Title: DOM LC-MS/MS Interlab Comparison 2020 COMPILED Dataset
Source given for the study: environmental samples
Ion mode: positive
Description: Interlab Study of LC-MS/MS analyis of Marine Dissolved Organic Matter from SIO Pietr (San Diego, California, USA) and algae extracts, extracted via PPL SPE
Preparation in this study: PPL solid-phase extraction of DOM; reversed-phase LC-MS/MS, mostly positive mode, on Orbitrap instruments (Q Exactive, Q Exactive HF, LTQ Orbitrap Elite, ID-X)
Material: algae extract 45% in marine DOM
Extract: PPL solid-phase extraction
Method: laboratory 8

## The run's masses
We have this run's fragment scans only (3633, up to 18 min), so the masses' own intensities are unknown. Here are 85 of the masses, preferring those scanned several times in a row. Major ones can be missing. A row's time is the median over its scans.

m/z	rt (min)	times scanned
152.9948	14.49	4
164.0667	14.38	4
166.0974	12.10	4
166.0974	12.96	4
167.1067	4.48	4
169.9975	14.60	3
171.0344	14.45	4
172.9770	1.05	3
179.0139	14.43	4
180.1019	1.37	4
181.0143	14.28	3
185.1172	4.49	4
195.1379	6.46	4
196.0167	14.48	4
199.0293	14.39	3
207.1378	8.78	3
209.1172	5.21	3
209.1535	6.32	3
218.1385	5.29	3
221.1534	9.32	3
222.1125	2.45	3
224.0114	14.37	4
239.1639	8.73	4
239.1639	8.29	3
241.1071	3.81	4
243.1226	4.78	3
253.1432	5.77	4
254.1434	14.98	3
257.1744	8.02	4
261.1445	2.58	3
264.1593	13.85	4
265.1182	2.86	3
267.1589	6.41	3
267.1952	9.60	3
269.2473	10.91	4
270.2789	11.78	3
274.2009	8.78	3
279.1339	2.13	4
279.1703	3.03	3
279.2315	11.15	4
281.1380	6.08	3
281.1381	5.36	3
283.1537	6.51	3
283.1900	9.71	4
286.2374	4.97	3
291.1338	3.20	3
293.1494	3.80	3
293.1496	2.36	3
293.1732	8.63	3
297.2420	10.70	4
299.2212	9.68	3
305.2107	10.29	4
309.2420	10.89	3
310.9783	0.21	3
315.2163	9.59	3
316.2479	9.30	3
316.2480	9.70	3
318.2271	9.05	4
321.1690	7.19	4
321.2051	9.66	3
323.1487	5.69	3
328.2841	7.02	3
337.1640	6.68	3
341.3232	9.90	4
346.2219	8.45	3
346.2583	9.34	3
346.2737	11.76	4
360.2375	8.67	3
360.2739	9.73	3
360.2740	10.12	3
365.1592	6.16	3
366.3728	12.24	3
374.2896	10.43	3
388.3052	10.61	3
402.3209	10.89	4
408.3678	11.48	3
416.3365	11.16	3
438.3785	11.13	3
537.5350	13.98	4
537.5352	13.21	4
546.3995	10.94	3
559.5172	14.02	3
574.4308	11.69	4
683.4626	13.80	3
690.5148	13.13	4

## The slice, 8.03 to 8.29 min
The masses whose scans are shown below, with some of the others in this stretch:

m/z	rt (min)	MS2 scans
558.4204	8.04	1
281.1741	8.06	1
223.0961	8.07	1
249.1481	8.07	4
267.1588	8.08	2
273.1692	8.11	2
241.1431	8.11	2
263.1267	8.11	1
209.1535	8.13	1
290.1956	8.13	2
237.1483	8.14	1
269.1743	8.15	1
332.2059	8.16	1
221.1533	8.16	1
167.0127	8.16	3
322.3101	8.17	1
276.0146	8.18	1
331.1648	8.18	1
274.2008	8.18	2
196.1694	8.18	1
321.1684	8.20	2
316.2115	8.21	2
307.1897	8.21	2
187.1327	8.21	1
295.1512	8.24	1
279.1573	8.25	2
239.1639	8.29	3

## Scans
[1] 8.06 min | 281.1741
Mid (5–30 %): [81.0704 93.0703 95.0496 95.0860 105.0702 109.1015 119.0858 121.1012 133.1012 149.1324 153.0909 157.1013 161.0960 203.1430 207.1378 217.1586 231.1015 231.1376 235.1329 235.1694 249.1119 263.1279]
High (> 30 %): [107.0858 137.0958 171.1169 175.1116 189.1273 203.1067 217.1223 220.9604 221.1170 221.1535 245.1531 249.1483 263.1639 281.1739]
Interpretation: The ion is C16H25O4+. Confidence 1.00.
Peak assignments:
  81.0704 = C6H9+
  93.0703 = C7H9+
  95.0496 = C6H7O+
  95.0860 = C7H11+
  105.0702 = C8H9+
  107.0858 = C8H11+
  109.1015 = C8H13+
  119.0858 = C9H11+
  121.1012 = C9H13+
  133.1012 = C10H13+
  137.0958 = C9H13O+
  149.1324 = C11H17+
  153.0909 = C9H13O2+
  161.0960 = C11H13O+
  171.1169 = C13H15+
  175.1116 = C12H15O+
  189.1273 = C13H17O+ (loss of C3H8O3)
  203.1067 = C13H15O2+
  203.1430 = C14H19O+ (loss of C2H6O3)
  207.1378 = C13H19O2+ (loss of C3H6O2)
  217.1223 = C14H17O2+
  217.1586 = C15H21O+ (loss of CH2O2 + H2O)
  221.1170 = C13H17O3+ (loss of C3H8O)
  221.1535 = C14H21O2+ (loss of C2H4O2)
  231.1376 = C15H19O2+
  235.1329 = C14H19O3+ (loss of C2H6O)
  235.1694 = C15H23O2+ (loss of CH2O2)
  245.1531 = C16H21O2+ (loss of 2 H2O)
  249.1483 = C15H21O3+ (loss of CH4O)
  263.1639 = C16H23O3+ (loss of H2O)
  281.1739 = C16H25O4+ (precursor)

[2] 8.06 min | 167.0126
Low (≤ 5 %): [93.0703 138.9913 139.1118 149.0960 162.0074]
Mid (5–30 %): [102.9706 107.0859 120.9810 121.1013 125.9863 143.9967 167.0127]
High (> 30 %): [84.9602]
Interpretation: Likely inorganic or metal-containing ion. Confidence 0.80.

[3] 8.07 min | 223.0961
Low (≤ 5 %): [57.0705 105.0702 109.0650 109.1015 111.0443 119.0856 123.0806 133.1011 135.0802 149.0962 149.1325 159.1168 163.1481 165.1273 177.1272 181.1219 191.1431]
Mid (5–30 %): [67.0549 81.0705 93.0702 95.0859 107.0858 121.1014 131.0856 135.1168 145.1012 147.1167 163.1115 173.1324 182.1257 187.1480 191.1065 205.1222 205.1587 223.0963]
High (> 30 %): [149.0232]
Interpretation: The ion is C12H15O4+. Confidence 1.00.
Peak assignments:
  67.0549 = C5H7+
  81.0705 = C6H9+
  93.0702 = C7H9+
  95.0859 = C7H11+
  107.0858 = C8H11+
  109.1015 = C8H13+
  111.0443 = C6H7O2+
  121.1014 = C9H13+
  131.0856 = C10H11+ (loss of C2H4O4)
  135.1168 = C10H15+ (loss of C2O4)
  145.1012 = C11H13+ (loss of CH2O4)
  149.0232 = C8H5O3+ (loss of C4H10O)
  149.0962 = C10H13O+ (loss of C2H2O3)
  223.0963 = C12H15O4+ (precursor)

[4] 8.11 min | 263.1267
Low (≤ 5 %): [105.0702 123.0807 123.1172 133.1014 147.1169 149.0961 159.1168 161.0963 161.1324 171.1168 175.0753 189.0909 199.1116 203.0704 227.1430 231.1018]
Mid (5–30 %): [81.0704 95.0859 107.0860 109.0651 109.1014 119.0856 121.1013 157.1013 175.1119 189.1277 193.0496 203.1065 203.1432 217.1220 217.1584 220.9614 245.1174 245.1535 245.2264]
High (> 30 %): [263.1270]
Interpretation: Best ion formula, uncertain: C15H19O4+. Confidence 0.87.
Peak assignments:
  81.0704 = C6H9+
  95.0859 = C7H11+
  105.0702 = C8H9+
  107.0860 = C8H11+
  109.0651 = C7H9O+
  109.1014 = C8H13+
  119.0856 = C9H11+
  121.1013 = C9H13+
  123.0807 = C8H11O+
  123.1172 = C9H15+
  133.1014 = C10H13+
  147.1169 = C11H15+
  149.0961 = C10H13O+
  157.1013 = C12H13+
  159.1168 = C12H15+
  161.0963 = C11H13O+
  161.1324 = C12H17+
  171.1168 = C13H15+ (loss of C2H4O4)
  175.0753 = C11H11O2+ (loss of C4H8O2)
  175.1119 = C12H15O+ (loss of C3H4O3)
  189.0909 = C12H13O2+ (loss of C3H6O2)
  189.1277 = C13H17O+ (loss of C2H2O3)
  193.0496 = C10H9O4+ (loss of C5H10)
  199.1116 = C14H15O+ (loss of CH2O2 + H2O)
  203.0704 = C12H11O3+ (loss of C3H8O)
  203.1065 = C13H15O2+ (loss of C2H4O2)
  217.1220 = C14H17O2+ (loss of CH2O2)
  231.1018 = C14H15O3+ (loss of CH4O)
  245.1174 = C15H17O3+ (loss of H2O)
  263.1270 = C15H19O4+ (precursor)

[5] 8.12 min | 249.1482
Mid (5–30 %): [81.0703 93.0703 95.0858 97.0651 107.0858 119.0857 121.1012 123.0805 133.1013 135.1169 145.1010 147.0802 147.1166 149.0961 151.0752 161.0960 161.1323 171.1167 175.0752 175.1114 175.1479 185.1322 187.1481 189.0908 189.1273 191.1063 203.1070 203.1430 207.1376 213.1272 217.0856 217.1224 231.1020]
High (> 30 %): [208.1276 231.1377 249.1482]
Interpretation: C15H21O3+; most likely C15H20O3 as [M+H]+. No structure assigned. Confidence 0.84.
Peak assignments:
  81.0703 = C6H9+
  93.0703 = C7H9+
  95.0858 = C7H11+
  97.0651 = C6H9O+
  107.0858 = C8H11+
  119.0857 = C9H11+
  121.1012 = C9H13+
  123.0805 = C8H11O+
  133.1013 = C10H13+
  135.1169 = C10H15+
  145.1010 = C11H13+
  147.0802 = C10H11O+
  147.1166 = C11H15+
  149.0961 = C10H13O+
  151.0752 = C9H11O2+ (loss of C6H10O)
  161.0960 = C11H13O+ (loss of C4H8O2)
  161.1323 = C12H17+ (loss of C3H4O3)
  171.1167 = C13H15+ (loss of C2H6O3)
  175.0752 = C11H11O2+ (loss of C4H10O)
  175.1114 = C12H15O+ (loss of C3H6O2)
  175.1479 = C13H19+ (loss of C2H2O3)
  185.1322 = C14H17+ (loss of CH2O2 + H2O)
  187.1481 = C14H19+ (loss of CH2O3)
  189.0908 = C12H13O2+ (loss of C3H8O)
  189.1273 = C13H17O+ (loss of C2H4O2)
  191.1063 = C12H15O2+ (loss of C3H6O)
  203.1070 = C13H15O2+ (loss of C2H6O)
  203.1430 = C14H19O+ (loss of CH2O2)
  207.1376 = C13H19O2+ (loss of C2H2O)
  213.1272 = C15H17O+ (loss of 2 H2O)
  217.1224 = C14H17O2+ (loss of CH4O)
  231.1377 = C15H19O2+ (loss of H2O)
  249.1482 = C15H21O3+ (precursor)

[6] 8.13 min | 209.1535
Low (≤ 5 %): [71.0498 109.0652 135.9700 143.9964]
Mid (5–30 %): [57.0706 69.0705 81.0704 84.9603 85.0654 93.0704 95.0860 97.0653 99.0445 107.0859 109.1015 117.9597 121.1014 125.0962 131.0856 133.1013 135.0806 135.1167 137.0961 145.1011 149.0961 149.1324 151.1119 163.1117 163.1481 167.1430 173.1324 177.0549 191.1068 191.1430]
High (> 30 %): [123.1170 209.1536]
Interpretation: The ion is C13H21O2+. Confidence 1.00.
Peak assignments:
  57.0706 = C4H9+
  69.0705 = C5H9+
  71.0498 = C4H7O+
  81.0704 = C6H9+
  85.0654 = C5H9O+
  93.0704 = C7H9+
  95.0860 = C7H11+
  97.0653 = C6H9O+
  99.0445 = C5H7O2+
  107.0859 = C8H11+
  109.0652 = C7H9O+
  109.1015 = C8H13+
  121.1014 = C9H13+ (loss of C4H8O2)
  123.1170 = C9H15+ (loss of C4H6O2)
  125.0962 = C8H13O+ (loss of C5H8O)
  131.0856 = C10H11+
  133.1013 = C10H13+ (loss of C3H8O2)
  135.0806 = C9H11O+ (loss of C4H10O)
  135.1167 = C10H15+ (loss of C3H6O2)
  137.0961 = C9H13O+ (loss of C4H8O)
  145.1011 = C11H13+
  149.0961 = C10H13O+ (loss of C3H8O)
  149.1324 = C11H17+ (loss of C2H4O2)
  151.1119 = C10H15O+ (loss of C3H6O)
  163.1117 = C11H15O+ (loss of C2H6O)
  163.1481 = C12H19+ (loss of CH2O2)
  167.1430 = C11H19O+ (loss of C2H2O)
  173.1324 = C13H17+ (loss of 2 H2O)
  191.1430 = C13H19O+ (loss of H2O)
  209.1536 = C13H21O2+ (precursor)

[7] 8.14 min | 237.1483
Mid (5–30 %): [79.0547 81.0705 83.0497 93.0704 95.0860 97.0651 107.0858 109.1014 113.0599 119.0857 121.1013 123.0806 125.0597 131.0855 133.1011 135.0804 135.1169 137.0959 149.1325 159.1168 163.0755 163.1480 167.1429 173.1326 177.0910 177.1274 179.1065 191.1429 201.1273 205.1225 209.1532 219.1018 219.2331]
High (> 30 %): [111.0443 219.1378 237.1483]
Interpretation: The ion is C14H21O3+. Confidence 1.00.
Peak assignments:
  79.0547 = C6H7+
  81.0705 = C6H9+
  83.0497 = C5H7O+
  93.0704 = C7H9+
  95.0860 = C7H11+
  97.0651 = C6H9O+
  107.0858 = C8H11+
  109.1014 = C8H13+
  111.0443 = C6H7O2+
  113.0599 = C6H9O2+
  119.0857 = C9H11+
  121.1013 = C9H13+
  123.0806 = C8H11O+
  125.0597 = C7H9O2+
  131.0855 = C10H11+
  133.1011 = C10H13+
  135.0804 = C9H11O+
  135.1169 = C10H15+
  137.0959 = C9H13O+
  149.1325 = C11H17+ (loss of C3H4O3)
  159.1168 = C12H15+ (loss of C2H6O3)
  163.0755 = C10H11O2+ (loss of C4H10O)
  163.1480 = C12H19+ (loss of C2H2O3)
  167.1429 = C11H19O+ (loss of C3H2O2)
  173.1326 = C13H17+ (loss of CH2O2 + H2O)
  177.0910 = C11H13O2+ (loss of C3H8O)
  177.1274 = C12H17O+ (loss of C2H4O2)
  179.1065 = C11H15O2+ (loss of C3H6O)
  191.1429 = C13H19O+ (loss of CH2O2)
  201.1273 = C14H17O+ (loss of 2 H2O)
  205.1225 = C13H17O2+ (loss of CH4O)
  209.1532 = C13H21O2+ (loss of CO)
  219.1378 = C14H19O2+ (loss of H2O)
  237.1483 = C14H21O3+ (precursor)

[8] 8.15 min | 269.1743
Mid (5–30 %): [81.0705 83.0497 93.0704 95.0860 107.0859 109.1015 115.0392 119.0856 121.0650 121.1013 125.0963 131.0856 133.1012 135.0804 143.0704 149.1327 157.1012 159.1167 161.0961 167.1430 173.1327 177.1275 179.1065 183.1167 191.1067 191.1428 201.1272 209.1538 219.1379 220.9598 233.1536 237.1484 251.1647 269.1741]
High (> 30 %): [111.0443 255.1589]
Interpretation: The ion is C15H25O4+. Confidence 1.00.
Peak assignments:
  81.0705 = C6H9+
  83.0497 = C5H7O+
  93.0704 = C7H9+
  95.0860 = C7H11+
  107.0859 = C8H11+
  109.1015 = C8H13+
  111.0443 = C6H7O2+
  115.0392 = C5H7O3+
  119.0856 = C9H11+
  121.0650 = C8H9O+
  121.1013 = C9H13+
  125.0963 = C8H13O+
  131.0856 = C10H11+
  133.1012 = C10H13+
  135.0804 = C9H11O+
  143.0704 = C7H11O3+
  149.1327 = C11H17+
  157.1012 = C12H13+
  159.1167 = C12H15+
  167.1430 = C11H19O+
  173.1327 = C13H17+
  177.1275 = C12H17O+ (loss of C3H8O3)
  179.1065 = C11H15O2+ (loss of C4H10O2)
  183.1167 = C14H15+
  191.1067 = C12H15O2+
  191.1428 = C13H19O+ (loss of C2H6O3)
  201.1272 = C14H17O+
  209.1538 = C13H21O2+ (loss of C2H4O2)
  219.1379 = C14H19O2+
  233.1536 = C15H21O2+ (loss of 2 H2O)
  237.1484 = C14H21O3+ (loss of CH4O)
  251.1647 = C15H23O3+ (loss of H2O)
  255.1589 = C14H23O4+ (loss of CH2)
  269.1741 = C15H25O4+ (precursor)

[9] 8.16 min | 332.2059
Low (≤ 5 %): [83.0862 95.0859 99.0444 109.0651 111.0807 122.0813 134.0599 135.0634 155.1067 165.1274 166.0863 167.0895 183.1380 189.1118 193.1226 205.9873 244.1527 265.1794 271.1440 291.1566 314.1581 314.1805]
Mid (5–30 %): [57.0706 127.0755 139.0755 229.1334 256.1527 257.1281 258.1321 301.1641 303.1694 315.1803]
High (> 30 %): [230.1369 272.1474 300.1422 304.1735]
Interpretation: Best ion formula, uncertain: C16H30NO6+. A better scan would help confirm this.

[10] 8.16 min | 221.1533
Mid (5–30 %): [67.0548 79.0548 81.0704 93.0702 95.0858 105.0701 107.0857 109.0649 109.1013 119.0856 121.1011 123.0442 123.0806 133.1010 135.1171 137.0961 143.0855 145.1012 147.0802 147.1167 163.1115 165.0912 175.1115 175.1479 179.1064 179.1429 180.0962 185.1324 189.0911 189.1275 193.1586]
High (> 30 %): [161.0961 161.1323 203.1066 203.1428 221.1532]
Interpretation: The ion is C14H21O2+. Confidence 0.99.
Peak assignments:
  67.0548 = C5H7+
  79.0548 = C6H7+
  81.0704 = C6H9+
  93.0702 = C7H9+
  95.0858 = C7H11+
  105.0701 = C8H9+
  107.0857 = C8H11+
  109.0649 = C7H9O+
  109.1013 = C8H13+
  119.0856 = C9H11+
  121.1011 = C9H13+
  123.0442 = C7H7O2+ (loss of C7H14)
  123.0806 = C8H11O+ (loss of C6H10O)
  133.1010 = C10H13+ (loss of C4H8O2)
  135.1171 = C10H15+ (loss of C4H6O2)
  137.0961 = C9H13O+ (loss of C5H8O)
  143.0855 = C11H11+
  145.1012 = C11H13+ (loss of C3H8O2)
  147.0802 = C10H11O+ (loss of C4H10O)
  147.1167 = C11H15+ (loss of C3H6O2)
  161.0961 = C11H13O+ (loss of C3H8O)
  161.1323 = C12H17+ (loss of C2H4O2)
  163.1115 = C11H15O+ (loss of C3H6O)
  165.0912 = C10H13O2+ (loss of C4H8)
  175.1115 = C12H15O+ (loss of C2H6O)
  175.1479 = C13H19+ (loss of CH2O2)
  179.1064 = C11H15O2+ (loss of C3H6)
  179.1429 = C12H19O+ (loss of C2H2O)
  185.1324 = C14H17+ (loss of 2 H2O)
  189.1275 = C13H17O+ (loss of CH4O)
  193.1586 = C13H21O+ (loss of CO)
  203.1428 = C14H19O+ (loss of H2O)
  221.1532 = C14H21O2+ (precursor)

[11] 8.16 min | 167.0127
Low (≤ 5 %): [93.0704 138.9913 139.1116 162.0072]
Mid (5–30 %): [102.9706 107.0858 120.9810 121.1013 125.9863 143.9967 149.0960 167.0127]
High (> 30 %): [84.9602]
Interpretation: Likely inorganic or metal-containing ion. A better scan would help confirm this. Confidence 0.78.

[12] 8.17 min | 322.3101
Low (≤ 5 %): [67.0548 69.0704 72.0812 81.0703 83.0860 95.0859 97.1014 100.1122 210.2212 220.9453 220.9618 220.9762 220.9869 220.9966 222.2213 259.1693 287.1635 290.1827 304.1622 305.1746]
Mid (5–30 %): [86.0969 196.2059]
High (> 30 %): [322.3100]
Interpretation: Best ion formula, uncertain: C21H40NO+. A better scan would help confirm this. Confidence 0.78.
Peak assignments:
  69.0704 = C5H9+
  86.0969 = C5H12N+
  95.0859 = C7H11+
  196.2059 = C13H26N+
  210.2212 = C14H28N+
  222.2213 = C15H28N+
  322.3100 = C21H40NO+ (precursor)

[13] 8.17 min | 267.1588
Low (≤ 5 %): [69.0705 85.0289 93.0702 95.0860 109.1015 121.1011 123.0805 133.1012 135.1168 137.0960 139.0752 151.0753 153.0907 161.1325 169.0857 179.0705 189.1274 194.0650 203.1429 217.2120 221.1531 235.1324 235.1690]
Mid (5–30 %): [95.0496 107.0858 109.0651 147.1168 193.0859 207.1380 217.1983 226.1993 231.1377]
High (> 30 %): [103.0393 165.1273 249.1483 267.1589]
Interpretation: The ion is C15H23O4+. Confidence 1.00.
Peak assignments:
  85.0289 = C4H5O2+
  95.0496 = C6H7O+
  95.0860 = C7H11+
  103.0393 = C4H7O3+
  107.0858 = C8H11+
  109.0651 = C7H9O+
  109.1015 = C8H13+
  121.1011 = C9H13+
  123.0805 = C8H11O+
  133.1012 = C10H13+
  147.1168 = C11H15+
  165.1273 = C11H17O+
  179.0705 = C10H11O3+ (loss of C5H12O)
  189.1274 = C13H17O+ (loss of C2H6O3)
  193.0859 = C11H13O3+ (loss of C4H10O)
  203.1429 = C14H19O+ (loss of CH2O2 + H2O)
  207.1380 = C13H19O2+ (loss of C2H4O2)
  221.1531 = C14H21O2+ (loss of CH2O2)
  231.1377 = C15H19O2+ (loss of 2 H2O)
  235.1324 = C14H19O3+ (loss of CH4O)
  249.1483 = C15H21O3+ (loss of H2O)
  267.1589 = C15H23O4+ (precursor)

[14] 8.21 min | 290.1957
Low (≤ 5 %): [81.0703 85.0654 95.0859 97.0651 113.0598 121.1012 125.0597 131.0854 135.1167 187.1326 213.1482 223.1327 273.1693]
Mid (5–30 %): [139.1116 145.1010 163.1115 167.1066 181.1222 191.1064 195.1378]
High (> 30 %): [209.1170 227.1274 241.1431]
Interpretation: The ion is C14H28NO5+. Confidence 1.00.
Peak assignments:
  95.0859 = C7H11+
  139.1116 = C9H15O+
  145.1010 = C11H13+
  163.1115 = C11H15O+
  181.1222 = C11H17O2+
  191.1064 = C12H15O2+
  195.1378 = C12H19O2+
  209.1170 = C12H17O3+
  223.1327 = C13H19O3+
  227.1274 = C12H19O4+
  241.1431 = C13H21O4+
  273.1693 = C14H25O5+ (loss of NH3)

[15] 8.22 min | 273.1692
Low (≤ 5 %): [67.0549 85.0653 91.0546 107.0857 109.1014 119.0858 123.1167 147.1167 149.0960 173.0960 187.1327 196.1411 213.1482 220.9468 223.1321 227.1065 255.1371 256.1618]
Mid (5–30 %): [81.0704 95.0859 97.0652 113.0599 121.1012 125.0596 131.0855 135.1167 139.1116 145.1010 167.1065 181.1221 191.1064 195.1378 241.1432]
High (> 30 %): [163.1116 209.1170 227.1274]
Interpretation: C14H25O5+; most likely C14H24O5 as [M+H]+. No structure assigned. Confidence 1.00.
Peak assignments:
  81.0704 = C6H9+
  85.0653 = C5H9O+
  95.0859 = C7H11+
  97.0652 = C6H9O+
  113.0599 = C6H9O2+
  121.1012 = C9H13+
  125.0596 = C7H9O2+
  131.0855 = C10H11+
  135.1167 = C10H15+
  139.1116 = C9H15O+
  145.1010 = C11H13+
  149.0960 = C10H13O+
  163.1116 = C11H15O+
  167.1065 = C10H15O2+
  173.0960 = C12H13O+
  181.1221 = C11H17O2+ (loss of C3H8O3)
  191.1064 = C12H15O2+
  195.1378 = C12H19O2+ (loss of C2H6O3)
  209.1170 = C12H17O3+
  227.1274 = C12H19O4+ (loss of C2H6O)
  241.1432 = C13H21O4+ (loss of CH4O)

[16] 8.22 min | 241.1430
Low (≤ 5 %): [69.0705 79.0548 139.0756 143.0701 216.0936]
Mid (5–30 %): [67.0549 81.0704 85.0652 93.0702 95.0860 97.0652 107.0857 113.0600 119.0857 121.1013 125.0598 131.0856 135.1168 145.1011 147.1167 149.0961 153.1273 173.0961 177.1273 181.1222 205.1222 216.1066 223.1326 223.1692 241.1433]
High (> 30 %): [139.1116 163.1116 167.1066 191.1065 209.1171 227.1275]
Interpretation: The ion is C13H21O4+. Confidence 1.00.
Peak assignments:
  67.0549 = C5H7+
  69.0705 = C5H9+
  81.0704 = C6H9+
  85.0652 = C5H9O+
  93.0702 = C7H9+
  95.0860 = C7H11+
  97.0652 = C6H9O+
  107.0857 = C8H11+
  113.0600 = C6H9O2+
  119.0857 = C9H11+
  121.1013 = C9H13+
  125.0598 = C7H9O2+
  131.0856 = C10H11+
  135.1168 = C10H15+
  139.1116 = C9H15O+
  145.1011 = C11H13+
  147.1167 = C11H15+ (loss of C2H6O4)
  149.0961 = C10H13O+ (loss of C3H8O3)
  153.1273 = C10H17O+ (loss of C3H4O3)
  163.1116 = C11H15O+ (loss of C2H6O3)
  167.1066 = C10H15O2+ (loss of C3H6O2)
  173.0961 = C12H13O+
  177.1273 = C12H17O+ (loss of CH2O2 + H2O)
  181.1222 = C11H17O2+ (loss of C2H4O2)
  191.1065 = C12H15O2+
  205.1222 = C13H17O2+ (loss of 2 H2O)
  209.1171 = C12H17O3+ (loss of CH4O)
  223.1326 = C13H19O3+ (loss of H2O)
  227.1275 = C12H19O4+ (loss of CH2)
  241.1433 = C13H21O4+ (precursor)

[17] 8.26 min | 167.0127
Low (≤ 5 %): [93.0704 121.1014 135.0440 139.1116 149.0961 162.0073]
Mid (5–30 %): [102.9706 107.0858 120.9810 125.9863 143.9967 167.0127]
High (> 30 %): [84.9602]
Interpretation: Likely inorganic or metal-containing ion. A better scan would help confirm this. Confidence 0.78.

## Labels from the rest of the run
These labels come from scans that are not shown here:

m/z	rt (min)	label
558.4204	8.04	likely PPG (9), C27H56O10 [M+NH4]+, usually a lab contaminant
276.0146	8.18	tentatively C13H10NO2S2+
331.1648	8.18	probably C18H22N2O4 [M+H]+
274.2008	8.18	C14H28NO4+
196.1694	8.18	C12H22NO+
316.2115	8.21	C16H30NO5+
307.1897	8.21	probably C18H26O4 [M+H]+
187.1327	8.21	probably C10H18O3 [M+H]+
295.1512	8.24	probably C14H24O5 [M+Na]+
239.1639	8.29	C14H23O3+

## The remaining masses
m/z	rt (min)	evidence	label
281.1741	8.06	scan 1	C16H25O4+
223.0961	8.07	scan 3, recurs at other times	C12H15O4+ (perhaps background, or a peak's tail)
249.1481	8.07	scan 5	probably C15H20O3 [M+H]+
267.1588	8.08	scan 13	C15H23O4+
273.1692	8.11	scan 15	probably C14H24O5 [M+H]+
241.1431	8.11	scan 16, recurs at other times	C13H21O4+ (perhaps background, or a peak's tail)
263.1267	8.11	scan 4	tentatively C15H19O4+
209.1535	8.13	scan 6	C13H21O2+
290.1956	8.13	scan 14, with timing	probably [M+NH4]+ of the molecule that gives 273.1692 (C14H24O5)
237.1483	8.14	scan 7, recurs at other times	C14H21O3+ (perhaps background, or a peak's tail)
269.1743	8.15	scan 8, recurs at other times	C15H25O4+ (perhaps background, or a peak's tail)
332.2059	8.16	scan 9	tentatively C16H30NO6+
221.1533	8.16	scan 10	C14H21O2+
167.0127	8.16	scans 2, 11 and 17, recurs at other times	probably an inorganic or metal-containing ion (perhaps background, or a peak's tail)
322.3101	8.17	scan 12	tentatively C21H40NO+
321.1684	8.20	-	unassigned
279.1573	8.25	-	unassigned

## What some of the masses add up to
- At 8.11 min, 2 masses probably come from one molecule, C14H24O5: 273.1692 [M+H]+ and 290.1956 [M+NH4]+.